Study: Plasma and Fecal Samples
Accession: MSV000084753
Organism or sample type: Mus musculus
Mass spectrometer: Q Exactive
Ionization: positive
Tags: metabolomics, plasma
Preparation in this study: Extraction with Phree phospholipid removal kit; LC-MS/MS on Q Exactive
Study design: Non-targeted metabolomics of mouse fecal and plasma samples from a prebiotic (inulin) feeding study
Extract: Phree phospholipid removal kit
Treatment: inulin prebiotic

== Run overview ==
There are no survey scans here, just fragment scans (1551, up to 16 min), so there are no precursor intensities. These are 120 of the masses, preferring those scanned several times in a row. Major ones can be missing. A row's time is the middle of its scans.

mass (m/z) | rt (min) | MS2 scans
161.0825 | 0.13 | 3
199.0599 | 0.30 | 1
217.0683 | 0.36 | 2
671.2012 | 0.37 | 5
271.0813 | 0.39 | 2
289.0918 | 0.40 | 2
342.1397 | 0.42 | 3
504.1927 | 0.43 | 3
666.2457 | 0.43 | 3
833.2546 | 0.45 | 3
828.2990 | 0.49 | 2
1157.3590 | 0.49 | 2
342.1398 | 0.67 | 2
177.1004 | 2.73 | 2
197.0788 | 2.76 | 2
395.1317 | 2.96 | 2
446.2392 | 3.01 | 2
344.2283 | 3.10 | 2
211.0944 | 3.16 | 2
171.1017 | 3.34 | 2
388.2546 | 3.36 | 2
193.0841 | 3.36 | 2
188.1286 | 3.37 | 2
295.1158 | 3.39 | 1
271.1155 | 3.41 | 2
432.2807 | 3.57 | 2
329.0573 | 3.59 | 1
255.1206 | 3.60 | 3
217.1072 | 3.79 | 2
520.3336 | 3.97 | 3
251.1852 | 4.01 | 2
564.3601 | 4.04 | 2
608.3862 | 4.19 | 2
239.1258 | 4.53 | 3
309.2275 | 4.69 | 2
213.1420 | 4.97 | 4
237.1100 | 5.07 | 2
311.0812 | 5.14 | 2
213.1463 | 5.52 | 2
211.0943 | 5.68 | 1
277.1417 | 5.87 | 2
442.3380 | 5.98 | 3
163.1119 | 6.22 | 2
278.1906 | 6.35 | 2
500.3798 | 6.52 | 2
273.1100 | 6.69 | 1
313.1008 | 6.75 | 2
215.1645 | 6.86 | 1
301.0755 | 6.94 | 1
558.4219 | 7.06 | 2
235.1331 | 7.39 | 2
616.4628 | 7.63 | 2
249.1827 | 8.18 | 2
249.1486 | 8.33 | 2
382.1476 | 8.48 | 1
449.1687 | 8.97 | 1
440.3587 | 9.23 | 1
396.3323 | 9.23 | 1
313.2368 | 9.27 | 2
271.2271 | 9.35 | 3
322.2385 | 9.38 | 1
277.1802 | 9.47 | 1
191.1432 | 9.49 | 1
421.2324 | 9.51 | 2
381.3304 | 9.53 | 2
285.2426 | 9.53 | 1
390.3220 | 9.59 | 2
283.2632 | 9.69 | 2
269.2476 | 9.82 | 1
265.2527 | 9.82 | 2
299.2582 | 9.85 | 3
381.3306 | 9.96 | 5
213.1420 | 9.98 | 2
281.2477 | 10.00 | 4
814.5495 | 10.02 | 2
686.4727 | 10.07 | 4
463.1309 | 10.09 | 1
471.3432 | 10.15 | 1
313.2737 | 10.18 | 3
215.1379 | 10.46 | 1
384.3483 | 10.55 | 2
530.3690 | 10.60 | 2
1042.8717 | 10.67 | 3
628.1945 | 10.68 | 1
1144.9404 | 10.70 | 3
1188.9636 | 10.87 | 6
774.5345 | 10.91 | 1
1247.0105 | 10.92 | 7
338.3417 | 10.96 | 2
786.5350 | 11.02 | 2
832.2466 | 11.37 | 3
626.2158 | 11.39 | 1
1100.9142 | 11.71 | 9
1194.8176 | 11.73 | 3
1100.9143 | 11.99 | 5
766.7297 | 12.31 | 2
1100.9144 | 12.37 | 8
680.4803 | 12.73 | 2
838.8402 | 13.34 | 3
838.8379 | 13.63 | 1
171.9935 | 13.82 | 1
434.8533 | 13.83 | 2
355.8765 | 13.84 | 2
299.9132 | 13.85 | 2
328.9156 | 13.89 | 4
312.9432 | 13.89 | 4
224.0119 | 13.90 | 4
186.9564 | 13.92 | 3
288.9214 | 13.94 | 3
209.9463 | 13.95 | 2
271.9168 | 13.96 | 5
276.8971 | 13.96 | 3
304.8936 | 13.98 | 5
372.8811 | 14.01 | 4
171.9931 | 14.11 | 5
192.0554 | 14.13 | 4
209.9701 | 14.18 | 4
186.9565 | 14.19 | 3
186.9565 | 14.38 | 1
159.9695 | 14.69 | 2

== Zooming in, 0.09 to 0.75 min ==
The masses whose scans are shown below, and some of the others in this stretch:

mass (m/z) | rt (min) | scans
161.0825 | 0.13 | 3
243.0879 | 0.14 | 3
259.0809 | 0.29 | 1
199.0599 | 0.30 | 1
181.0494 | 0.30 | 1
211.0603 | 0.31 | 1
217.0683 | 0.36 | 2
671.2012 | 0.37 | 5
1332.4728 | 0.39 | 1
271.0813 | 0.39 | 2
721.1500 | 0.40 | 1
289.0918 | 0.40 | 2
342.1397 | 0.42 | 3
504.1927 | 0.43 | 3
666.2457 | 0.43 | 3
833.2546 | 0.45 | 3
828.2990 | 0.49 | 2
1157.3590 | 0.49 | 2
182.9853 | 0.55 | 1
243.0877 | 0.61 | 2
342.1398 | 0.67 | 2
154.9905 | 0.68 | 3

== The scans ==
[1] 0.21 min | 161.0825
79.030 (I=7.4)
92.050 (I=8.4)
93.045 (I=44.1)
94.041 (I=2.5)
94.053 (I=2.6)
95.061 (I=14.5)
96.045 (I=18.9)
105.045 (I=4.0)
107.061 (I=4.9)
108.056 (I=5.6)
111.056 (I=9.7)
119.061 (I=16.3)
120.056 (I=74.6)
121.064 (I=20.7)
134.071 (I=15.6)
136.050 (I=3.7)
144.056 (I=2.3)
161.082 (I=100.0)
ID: Ion formula C8H9N4+; adduct and structure open. Confidence 1.00.

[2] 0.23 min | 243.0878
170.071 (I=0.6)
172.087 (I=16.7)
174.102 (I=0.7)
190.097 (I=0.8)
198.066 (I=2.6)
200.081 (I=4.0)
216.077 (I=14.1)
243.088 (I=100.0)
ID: lumichrome, C12H10N4O2, [M+H]+, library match (level 2). SMILES Cc1cc2nc3[nH]c(=O)[nH]c(=O)c3nc2cc1C. Compound class: Organoheterocyclic compounds / Pteridines and derivatives.

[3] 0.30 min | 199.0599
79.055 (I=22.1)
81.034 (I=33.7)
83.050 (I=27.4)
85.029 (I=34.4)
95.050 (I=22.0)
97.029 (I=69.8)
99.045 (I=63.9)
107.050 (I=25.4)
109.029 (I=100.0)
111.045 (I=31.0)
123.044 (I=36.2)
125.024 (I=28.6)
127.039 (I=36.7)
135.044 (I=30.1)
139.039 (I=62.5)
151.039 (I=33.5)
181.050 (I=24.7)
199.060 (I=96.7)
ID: Ion formula C9H11O5+; adduct and structure open. Confidence 0.94.

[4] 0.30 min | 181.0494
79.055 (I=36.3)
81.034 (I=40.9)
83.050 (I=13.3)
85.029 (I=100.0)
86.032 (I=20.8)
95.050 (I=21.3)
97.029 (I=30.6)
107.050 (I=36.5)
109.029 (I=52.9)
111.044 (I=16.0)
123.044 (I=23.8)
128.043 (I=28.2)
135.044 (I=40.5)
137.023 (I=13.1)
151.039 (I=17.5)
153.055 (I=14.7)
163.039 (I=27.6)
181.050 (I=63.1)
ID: Ion formula C9H9O4+; adduct and structure open. Confidence 0.98.

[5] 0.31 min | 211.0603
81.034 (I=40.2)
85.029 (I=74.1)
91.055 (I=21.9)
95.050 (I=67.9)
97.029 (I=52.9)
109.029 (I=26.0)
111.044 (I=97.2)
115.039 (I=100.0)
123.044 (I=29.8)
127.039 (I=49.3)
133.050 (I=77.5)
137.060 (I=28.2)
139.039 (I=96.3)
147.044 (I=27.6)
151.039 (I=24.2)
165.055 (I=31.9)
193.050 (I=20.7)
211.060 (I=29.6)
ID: Ion formula C10H11O5+; adduct and structure open. Confidence 0.97.

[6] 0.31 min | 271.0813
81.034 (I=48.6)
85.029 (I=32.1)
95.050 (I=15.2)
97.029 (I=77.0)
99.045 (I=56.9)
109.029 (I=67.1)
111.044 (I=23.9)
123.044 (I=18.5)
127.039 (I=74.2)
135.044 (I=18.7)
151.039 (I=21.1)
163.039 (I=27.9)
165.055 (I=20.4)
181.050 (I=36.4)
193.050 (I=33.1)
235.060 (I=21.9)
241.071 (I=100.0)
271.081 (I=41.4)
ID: Ion formula C12H15O7+; adduct and structure open. Confidence 0.99.

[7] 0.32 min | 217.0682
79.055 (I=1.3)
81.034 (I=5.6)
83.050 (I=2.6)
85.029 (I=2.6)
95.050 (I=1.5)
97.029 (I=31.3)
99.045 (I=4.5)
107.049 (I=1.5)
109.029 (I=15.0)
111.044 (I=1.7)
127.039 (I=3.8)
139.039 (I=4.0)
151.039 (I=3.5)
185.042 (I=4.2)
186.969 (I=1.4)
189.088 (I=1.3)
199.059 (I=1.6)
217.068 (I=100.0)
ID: Ion C7H14NaO6+, likely [M+Na]+ of C7H14O6; structure open. Confidence 0.97.
Chance of each structure for C7H14O6 [M+Na]+: Methyl beta-galactoside, COC1OC(CO)C(O)C(O)C1O (0.16); 3-O-Methyl-Beta-Glucopyranose, COC1C(O)C(O)OC(CO)C1O (0.06); something else (0.78)

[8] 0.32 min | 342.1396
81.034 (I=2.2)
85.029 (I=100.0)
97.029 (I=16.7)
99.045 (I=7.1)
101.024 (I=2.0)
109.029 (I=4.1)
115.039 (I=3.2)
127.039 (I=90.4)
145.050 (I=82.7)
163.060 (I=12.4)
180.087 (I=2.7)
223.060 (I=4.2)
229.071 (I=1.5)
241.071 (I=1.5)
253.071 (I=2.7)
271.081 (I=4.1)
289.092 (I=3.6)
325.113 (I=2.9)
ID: Ion C12H24NO10+, likely [M+NH4]+ of C12H20O10; structure open. Confidence 1.00.
Chance of each structure for C12H20O10 [M+NH4]+: bis-fructose 2',1:2,1'-dianhydride, OCC1OC2(COC3(CO2)OC(CO)C(O)C3O)C(O)C1O (0.11); OCC1OC(O)C(O)C(O)C1OC1OC2COC(C2O)C1O (0.10); OCC1OC2OCC3(OCC(O)C(O)C3O)OC2C(O)C1O (0.10); OCC1OC2OC3C(OC(CO)C(O)C3O)OC2C(O)C1O (0.10); OCC1OC2OCC3(OC(CO)C(O)C3O)OC2C(O)C1O (0.09); something else (0.50)

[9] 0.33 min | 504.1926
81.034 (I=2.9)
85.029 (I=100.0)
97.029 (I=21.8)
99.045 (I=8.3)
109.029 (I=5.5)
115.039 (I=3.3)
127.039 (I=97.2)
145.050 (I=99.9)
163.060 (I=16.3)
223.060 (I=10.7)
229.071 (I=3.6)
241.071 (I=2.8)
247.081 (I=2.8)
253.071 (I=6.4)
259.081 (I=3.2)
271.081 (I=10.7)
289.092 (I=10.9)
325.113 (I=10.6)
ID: Ion C18H34NO15+, likely [M+NH4]+ of C18H30O15; structure open. Confidence 0.98. Likely class: Organooxygen compounds.

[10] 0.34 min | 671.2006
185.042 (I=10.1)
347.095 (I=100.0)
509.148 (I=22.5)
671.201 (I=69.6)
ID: Elutes with scan 8, and together they fit one molecule, C12H20O10, as [M+NH4]+ there and [2M+Na]+ here. That would make the ion C24H40NaO20+.

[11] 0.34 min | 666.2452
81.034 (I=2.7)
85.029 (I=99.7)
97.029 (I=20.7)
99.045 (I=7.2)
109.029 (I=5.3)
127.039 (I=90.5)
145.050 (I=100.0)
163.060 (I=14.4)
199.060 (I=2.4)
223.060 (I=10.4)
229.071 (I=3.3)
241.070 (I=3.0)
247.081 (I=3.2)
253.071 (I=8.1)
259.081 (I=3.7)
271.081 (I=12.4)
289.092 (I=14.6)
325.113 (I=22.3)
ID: Appears at about the same time as scan 8, and the two masses fit one molecule, C12H20O10, as [M+NH4]+ there and [2M+NH4]+ here. The ion is then C24H44NO20+.
Chance of each structure for C24H40O20 [M+NH4]+: Cyclotetraglucose, OCC1OC2OCC3OC(OC4C(O)C(CO)OC(OCC5OC(OC(C1O)C2O)C(O)C(O)C5O)C4O)C(O)C(O)C3O (0.07); OC1C2COC3OC(COC4OC(COC5OC(COC(O2)C(O)C1O)C(O)C(O)C5O)C(O)C(O)C4O)C(O)C(O)C3O (0.05); something else (0.88)

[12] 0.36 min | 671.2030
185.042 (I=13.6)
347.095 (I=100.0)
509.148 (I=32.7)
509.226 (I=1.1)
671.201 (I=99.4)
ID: Elutes with scan 8, and the two masses fit one molecule, C12H20O10, as [M+NH4]+ there and [2M+Na]+ here. The ion is then C24H40NaO20+.

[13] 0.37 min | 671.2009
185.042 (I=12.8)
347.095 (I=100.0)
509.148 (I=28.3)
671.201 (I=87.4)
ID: Appears at about the same time as scan 8, and together they fit one molecule, C12H20O10, as [M+NH4]+ there and [2M+Na]+ here. So this ion is probably C24H40NaO20+.

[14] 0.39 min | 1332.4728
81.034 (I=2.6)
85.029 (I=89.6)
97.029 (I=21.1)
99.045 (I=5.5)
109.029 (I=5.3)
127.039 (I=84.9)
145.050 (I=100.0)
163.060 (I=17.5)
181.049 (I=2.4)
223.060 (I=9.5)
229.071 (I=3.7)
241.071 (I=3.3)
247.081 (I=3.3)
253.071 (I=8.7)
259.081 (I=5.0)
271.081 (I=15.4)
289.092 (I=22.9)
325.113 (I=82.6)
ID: Small ions: 163.060 C6H11O5+, 145.050 C6H9O4+, 127.039 C6H7O3+, 97.029 C5H5O2+, 85.029 C4H5O2+. Possible markers: 163.060 (hexose oxonium). Formula: undetermined. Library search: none.

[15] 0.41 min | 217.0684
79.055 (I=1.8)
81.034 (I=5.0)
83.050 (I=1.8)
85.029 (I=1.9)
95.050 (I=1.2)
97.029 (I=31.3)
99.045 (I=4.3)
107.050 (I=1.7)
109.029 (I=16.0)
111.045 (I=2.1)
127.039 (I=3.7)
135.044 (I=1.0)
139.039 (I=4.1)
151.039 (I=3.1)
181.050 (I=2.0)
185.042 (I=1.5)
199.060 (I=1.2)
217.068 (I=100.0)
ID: Ion C7H14NaO6+, likely [M+Na]+ of C7H14O6; structure open. Confidence 0.97.
Chance of each structure for C7H14O6 [M+Na]+: Methyl beta-galactoside, COC1OC(CO)C(O)C(O)C1O (0.16); 3-O-Methyl-Beta-Glucopyranose, COC1C(O)C(O)OC(CO)C1O (0.06); something else (0.78)

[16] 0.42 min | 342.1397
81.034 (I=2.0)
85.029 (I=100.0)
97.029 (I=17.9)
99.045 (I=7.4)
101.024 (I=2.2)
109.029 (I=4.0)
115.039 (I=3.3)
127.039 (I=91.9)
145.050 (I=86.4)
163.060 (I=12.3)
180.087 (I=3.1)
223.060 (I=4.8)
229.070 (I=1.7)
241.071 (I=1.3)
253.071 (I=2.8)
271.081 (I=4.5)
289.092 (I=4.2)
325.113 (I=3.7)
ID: Ion C12H24NO10+, likely [M+NH4]+ of C12H20O10; structure open. Confidence 1.00.
Chance of each structure for C12H20O10 [M+NH4]+: bis-fructose 2',1:2,1'-dianhydride, OCC1OC2(COC3(CO2)OC(CO)C(O)C3O)C(O)C1O (0.11); OCC1OC(O)C(O)C(O)C1OC1OC2COC(C2O)C1O (0.10); OCC1OC2OCC3(OCC(O)C(O)C3O)OC2C(O)C1O (0.10); OCC1OC2OC3C(OC(CO)C(O)C3O)OC2C(O)C1O (0.10); OCC1OC2OCC3(OC(CO)C(O)C3O)OC2C(O)C1O (0.09); something else (0.50)

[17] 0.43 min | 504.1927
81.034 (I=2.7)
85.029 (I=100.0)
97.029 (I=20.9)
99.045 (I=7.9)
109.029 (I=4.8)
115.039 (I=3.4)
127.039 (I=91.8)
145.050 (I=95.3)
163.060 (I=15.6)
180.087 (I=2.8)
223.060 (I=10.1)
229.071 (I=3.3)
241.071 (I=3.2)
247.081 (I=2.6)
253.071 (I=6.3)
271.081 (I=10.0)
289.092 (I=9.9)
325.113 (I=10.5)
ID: Ion C18H34NO15+, likely [M+NH4]+ of C18H30O15; structure open. Confidence 0.98. Likely class: Organooxygen compounds.

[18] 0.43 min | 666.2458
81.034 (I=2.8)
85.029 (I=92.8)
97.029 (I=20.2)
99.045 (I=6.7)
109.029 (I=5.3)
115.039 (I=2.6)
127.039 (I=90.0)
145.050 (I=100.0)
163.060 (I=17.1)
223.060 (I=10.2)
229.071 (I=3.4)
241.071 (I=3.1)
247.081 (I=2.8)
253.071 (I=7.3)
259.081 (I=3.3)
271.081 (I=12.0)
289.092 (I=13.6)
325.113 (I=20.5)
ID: Elutes with scan 8, and together they fit one molecule, C12H20O10, as [M+NH4]+ there and [2M+NH4]+ here. So this ion is probably C24H44NO20+.
Chance of each structure for C24H40O20 [M+NH4]+: Cyclotetraglucose, OCC1OC2OCC3OC(OC4C(O)C(CO)OC(OCC5OC(OC(C1O)C2O)C(O)C(O)C5O)C4O)C(O)C(O)C3O (0.07); OC1C2COC3OC(COC4OC(COC5OC(COC(O2)C(O)C1O)C(O)C(O)C5O)C(O)C(O)C4O)C(O)C(O)C3O (0.05); something else (0.88)

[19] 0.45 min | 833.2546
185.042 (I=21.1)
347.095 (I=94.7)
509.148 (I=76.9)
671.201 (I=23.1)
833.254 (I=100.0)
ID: Mass differences fit C6H10O5 to 671.201, C12H20O10 to 509.148. Ion C30H50NaO25+, likely [M+Na]+ of C30H50O25; structure open. Confidence 0.85.

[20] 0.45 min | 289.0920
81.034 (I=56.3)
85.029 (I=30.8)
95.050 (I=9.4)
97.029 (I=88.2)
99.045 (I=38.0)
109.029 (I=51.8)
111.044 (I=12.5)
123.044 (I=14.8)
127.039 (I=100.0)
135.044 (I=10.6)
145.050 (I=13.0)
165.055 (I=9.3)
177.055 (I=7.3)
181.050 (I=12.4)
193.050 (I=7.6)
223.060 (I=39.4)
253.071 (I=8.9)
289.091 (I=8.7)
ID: Comes out with scan 8, and together they fit one molecule, C12H20O10, as [M+NH4]+ there and [M+H-2H2O]+ here. The ion is then C12H17O8+.

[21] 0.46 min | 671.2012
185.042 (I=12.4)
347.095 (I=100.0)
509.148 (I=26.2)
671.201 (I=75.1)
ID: Elutes with scan 8, and together they fit one molecule, C12H20O10, as [M+NH4]+ there and [2M+Na]+ here. So this ion is probably C24H40NaO20+.

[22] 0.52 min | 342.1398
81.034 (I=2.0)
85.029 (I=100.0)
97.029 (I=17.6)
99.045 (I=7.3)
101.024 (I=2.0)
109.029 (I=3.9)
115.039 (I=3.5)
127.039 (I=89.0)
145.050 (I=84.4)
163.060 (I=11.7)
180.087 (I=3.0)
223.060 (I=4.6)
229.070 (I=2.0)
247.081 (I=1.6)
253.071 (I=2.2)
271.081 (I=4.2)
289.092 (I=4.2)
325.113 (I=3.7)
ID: Ion C12H24NO10+, likely [M+NH4]+ of C12H20O10; structure open. Confidence 1.00.
Chance of each structure for C12H20O10 [M+NH4]+: bis-fructose 2',1:2,1'-dianhydride, OCC1OC2(COC3(CO2)OC(CO)C(O)C3O)C(O)C1O (0.11); OCC1OC(O)C(O)C(O)C1OC1OC2COC(C2O)C1O (0.10); OCC1OC2OCC3(OCC(O)C(O)C3O)OC2C(O)C1O (0.10); OCC1OC2OC3C(OC(CO)C(O)C3O)OC2C(O)C1O (0.10); OCC1OC2OCC3(OC(CO)C(O)C3O)OC2C(O)C1O (0.09); something else (0.50)

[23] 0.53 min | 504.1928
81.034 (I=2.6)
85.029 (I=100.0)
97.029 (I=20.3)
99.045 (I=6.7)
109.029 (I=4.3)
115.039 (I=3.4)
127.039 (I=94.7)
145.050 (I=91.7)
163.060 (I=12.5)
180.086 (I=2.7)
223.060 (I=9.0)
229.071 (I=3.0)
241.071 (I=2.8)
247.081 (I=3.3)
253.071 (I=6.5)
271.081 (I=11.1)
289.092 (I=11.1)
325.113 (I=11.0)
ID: Ion C18H34NO15+, likely [M+NH4]+ of C18H30O15; structure open. Confidence 0.98. Likely class: Organooxygen compounds.

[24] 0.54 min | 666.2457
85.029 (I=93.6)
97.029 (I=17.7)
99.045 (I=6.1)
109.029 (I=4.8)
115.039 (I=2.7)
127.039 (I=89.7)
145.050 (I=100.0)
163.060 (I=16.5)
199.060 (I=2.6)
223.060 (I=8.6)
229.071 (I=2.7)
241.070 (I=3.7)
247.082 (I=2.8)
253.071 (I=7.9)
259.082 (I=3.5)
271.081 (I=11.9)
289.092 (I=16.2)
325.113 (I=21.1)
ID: This mass peaks at the same time as that of scan 8, and together they fit one molecule, C12H20O10, as [M+NH4]+ there and [2M+NH4]+ here. That would make the ion C24H44NO20+.
Chance of each structure for C24H40O20 [M+NH4]+: Cyclotetraglucose, OCC1OC2OCC3OC(OC4C(O)C(CO)OC(OCC5OC(OC(C1O)C2O)C(O)C(O)C5O)C4O)C(O)C(O)C3O (0.07); OC1C2COC3OC(COC4OC(COC5OC(COC(O2)C(O)C1O)C(O)C(O)C5O)C(O)C(O)C4O)C(O)C(O)C3O (0.05); something else (0.88)

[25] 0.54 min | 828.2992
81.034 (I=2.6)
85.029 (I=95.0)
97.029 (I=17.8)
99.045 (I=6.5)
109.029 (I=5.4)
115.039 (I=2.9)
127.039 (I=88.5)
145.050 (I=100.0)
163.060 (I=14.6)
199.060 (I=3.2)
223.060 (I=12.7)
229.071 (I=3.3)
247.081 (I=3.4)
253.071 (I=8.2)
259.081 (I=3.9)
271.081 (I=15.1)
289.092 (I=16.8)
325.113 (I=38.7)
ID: Appears at about the same time as scan 19, and the two masses fit one molecule, C30H50O25, as [M+Na]+ there and [M+NH4]+ here. That would make the ion C30H54NO25+.

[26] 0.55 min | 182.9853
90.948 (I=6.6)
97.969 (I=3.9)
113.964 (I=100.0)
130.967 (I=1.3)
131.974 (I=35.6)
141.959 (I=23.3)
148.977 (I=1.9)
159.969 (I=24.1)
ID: Reads as inorganic or metal-containing ion. Confidence 0.80.

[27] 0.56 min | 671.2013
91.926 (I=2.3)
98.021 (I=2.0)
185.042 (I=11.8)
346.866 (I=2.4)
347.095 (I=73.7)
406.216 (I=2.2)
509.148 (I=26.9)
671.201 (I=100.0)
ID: This mass peaks at the same time as that of scan 8, and the two masses fit one molecule, C12H20O10, as [M+NH4]+ there and [2M+Na]+ here. The ion is then C24H40NaO20+.

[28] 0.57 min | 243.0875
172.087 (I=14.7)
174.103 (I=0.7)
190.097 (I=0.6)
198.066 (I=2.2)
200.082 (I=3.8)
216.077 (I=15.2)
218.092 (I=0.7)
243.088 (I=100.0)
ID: lumichrome, C12H10N4O2, [M+H]+, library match (level 2). SMILES Cc1cc2nc3[nH]c(=O)[nH]c(=O)c3nc2cc1C. Class: Pteridines and derivatives.

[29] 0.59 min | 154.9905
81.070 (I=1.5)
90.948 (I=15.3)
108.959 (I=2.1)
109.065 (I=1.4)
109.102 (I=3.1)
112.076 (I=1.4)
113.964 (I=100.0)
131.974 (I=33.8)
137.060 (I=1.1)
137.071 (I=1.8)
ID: Reads as inorganic or metal-containing ion. Confidence 0.80.

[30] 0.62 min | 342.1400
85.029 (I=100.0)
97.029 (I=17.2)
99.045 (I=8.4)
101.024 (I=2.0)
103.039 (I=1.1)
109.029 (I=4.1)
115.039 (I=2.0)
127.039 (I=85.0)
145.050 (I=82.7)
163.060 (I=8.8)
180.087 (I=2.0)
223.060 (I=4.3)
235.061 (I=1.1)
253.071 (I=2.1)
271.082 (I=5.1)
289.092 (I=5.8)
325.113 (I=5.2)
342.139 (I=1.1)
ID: Ion C12H24NO10+, likely [M+NH4]+ of C12H20O10; structure open. Confidence 1.00.
Chance of each structure for C12H20O10 [M+NH4]+: bis-fructose 2',1:2,1'-dianhydride, OCC1OC2(COC3(CO2)OC(CO)C(O)C3O)C(O)C1O (0.11); OCC1OC(O)C(O)C(O)C1OC1OC2COC(C2O)C1O (0.10); OCC1OC2OCC3(OCC(O)C(O)C3O)OC2C(O)C1O (0.10); OCC1OC2OC3C(OC(CO)C(O)C3O)OC2C(O)C1O (0.10); OCC1OC2OCC3(OC(CO)C(O)C3O)OC2C(O)C1O (0.09); something else (0.50)

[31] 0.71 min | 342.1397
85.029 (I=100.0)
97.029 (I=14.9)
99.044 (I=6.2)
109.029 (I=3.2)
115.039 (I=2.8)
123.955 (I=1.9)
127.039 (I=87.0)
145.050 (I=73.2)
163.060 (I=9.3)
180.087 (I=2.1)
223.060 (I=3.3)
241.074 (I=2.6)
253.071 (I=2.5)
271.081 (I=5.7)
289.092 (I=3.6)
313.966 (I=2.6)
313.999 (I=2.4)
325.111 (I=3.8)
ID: Ion C12H24NO10+, likely [M+NH4]+ of C12H20O10; structure open. Confidence 1.00.
Chance of each structure for C12H20O10 [M+NH4]+: bis-fructose 2',1:2,1'-dianhydride, OCC1OC2(COC3(CO2)OC(CO)C(O)C3O)C(O)C1O (0.11); OCC1OC(O)C(O)C(O)C1OC1OC2COC(C2O)C1O (0.10); OCC1OC2OCC3(OCC(O)C(O)C3O)OC2C(O)C1O (0.10); OCC1OC2OC3C(OC(CO)C(O)C3O)OC2C(O)C1O (0.10); OCC1OC2OCC3(OC(CO)C(O)C3O)OC2C(O)C1O (0.09); something else (0.50)

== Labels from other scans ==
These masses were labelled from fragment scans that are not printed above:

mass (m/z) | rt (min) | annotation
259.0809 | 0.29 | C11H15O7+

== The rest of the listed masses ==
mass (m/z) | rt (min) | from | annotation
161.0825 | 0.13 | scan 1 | C8H9N4+
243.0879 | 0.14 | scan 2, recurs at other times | putatively lumichrome, C12H10N4O2 [M+H]+ (perhaps background, or a peak's tail)
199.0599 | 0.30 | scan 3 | C9H11O5+
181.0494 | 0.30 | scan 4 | C9H9O4+
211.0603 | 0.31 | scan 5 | C10H11O5+
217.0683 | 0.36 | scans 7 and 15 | probably C7H14O6 [M+Na]+
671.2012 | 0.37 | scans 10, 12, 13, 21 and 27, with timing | probably [2M+Na]+ of the molecule that gives 342.1397 (C12H20O10)
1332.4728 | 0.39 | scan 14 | not assigned
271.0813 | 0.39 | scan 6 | C12H15O7+
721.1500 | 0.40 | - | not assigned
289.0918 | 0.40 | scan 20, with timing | probably [M+H-2H2O]+ of the molecule that gives 342.1397 (C12H20O10)
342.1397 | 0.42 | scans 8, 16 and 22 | probably C12H20O10 [M+NH4]+
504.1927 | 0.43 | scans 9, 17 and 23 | probably C18H30O15 [M+NH4]+
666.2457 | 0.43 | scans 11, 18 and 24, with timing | probably [2M+NH4]+ of the molecule that gives 342.1397 (C12H20O10)
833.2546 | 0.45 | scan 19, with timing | probably [M+Na]+ of the molecule that gives 828.2990 (C30H50O25)
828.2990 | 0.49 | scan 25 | probably C30H50O25 [M+NH4]+
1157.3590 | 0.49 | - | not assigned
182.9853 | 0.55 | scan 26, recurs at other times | probably an inorganic or metal-containing ion (perhaps background, or a peak's tail)
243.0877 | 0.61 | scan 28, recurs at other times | putatively lumichrome, C12H10N4O2 [M+H]+ (perhaps background, or a peak's tail)
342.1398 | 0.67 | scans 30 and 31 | probably C12H20O10 [M+NH4]+
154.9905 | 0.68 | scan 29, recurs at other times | probably an inorganic or metal-containing ion (perhaps background, or a peak's tail)

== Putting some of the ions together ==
- At 0.42 min, 4 masses probably come from one molecule, C12H20O10: 342.1397 [M+NH4]+, 289.0918 [M+H-2H2O]+, 671.2012 [2M+Na]+ and 666.2457 [2M+NH4]+.
- At 0.49 min, 2 masses probably come from one molecule, C30H50O25: 828.2990 [M+NH4]+ and 833.2546 [M+Na]+.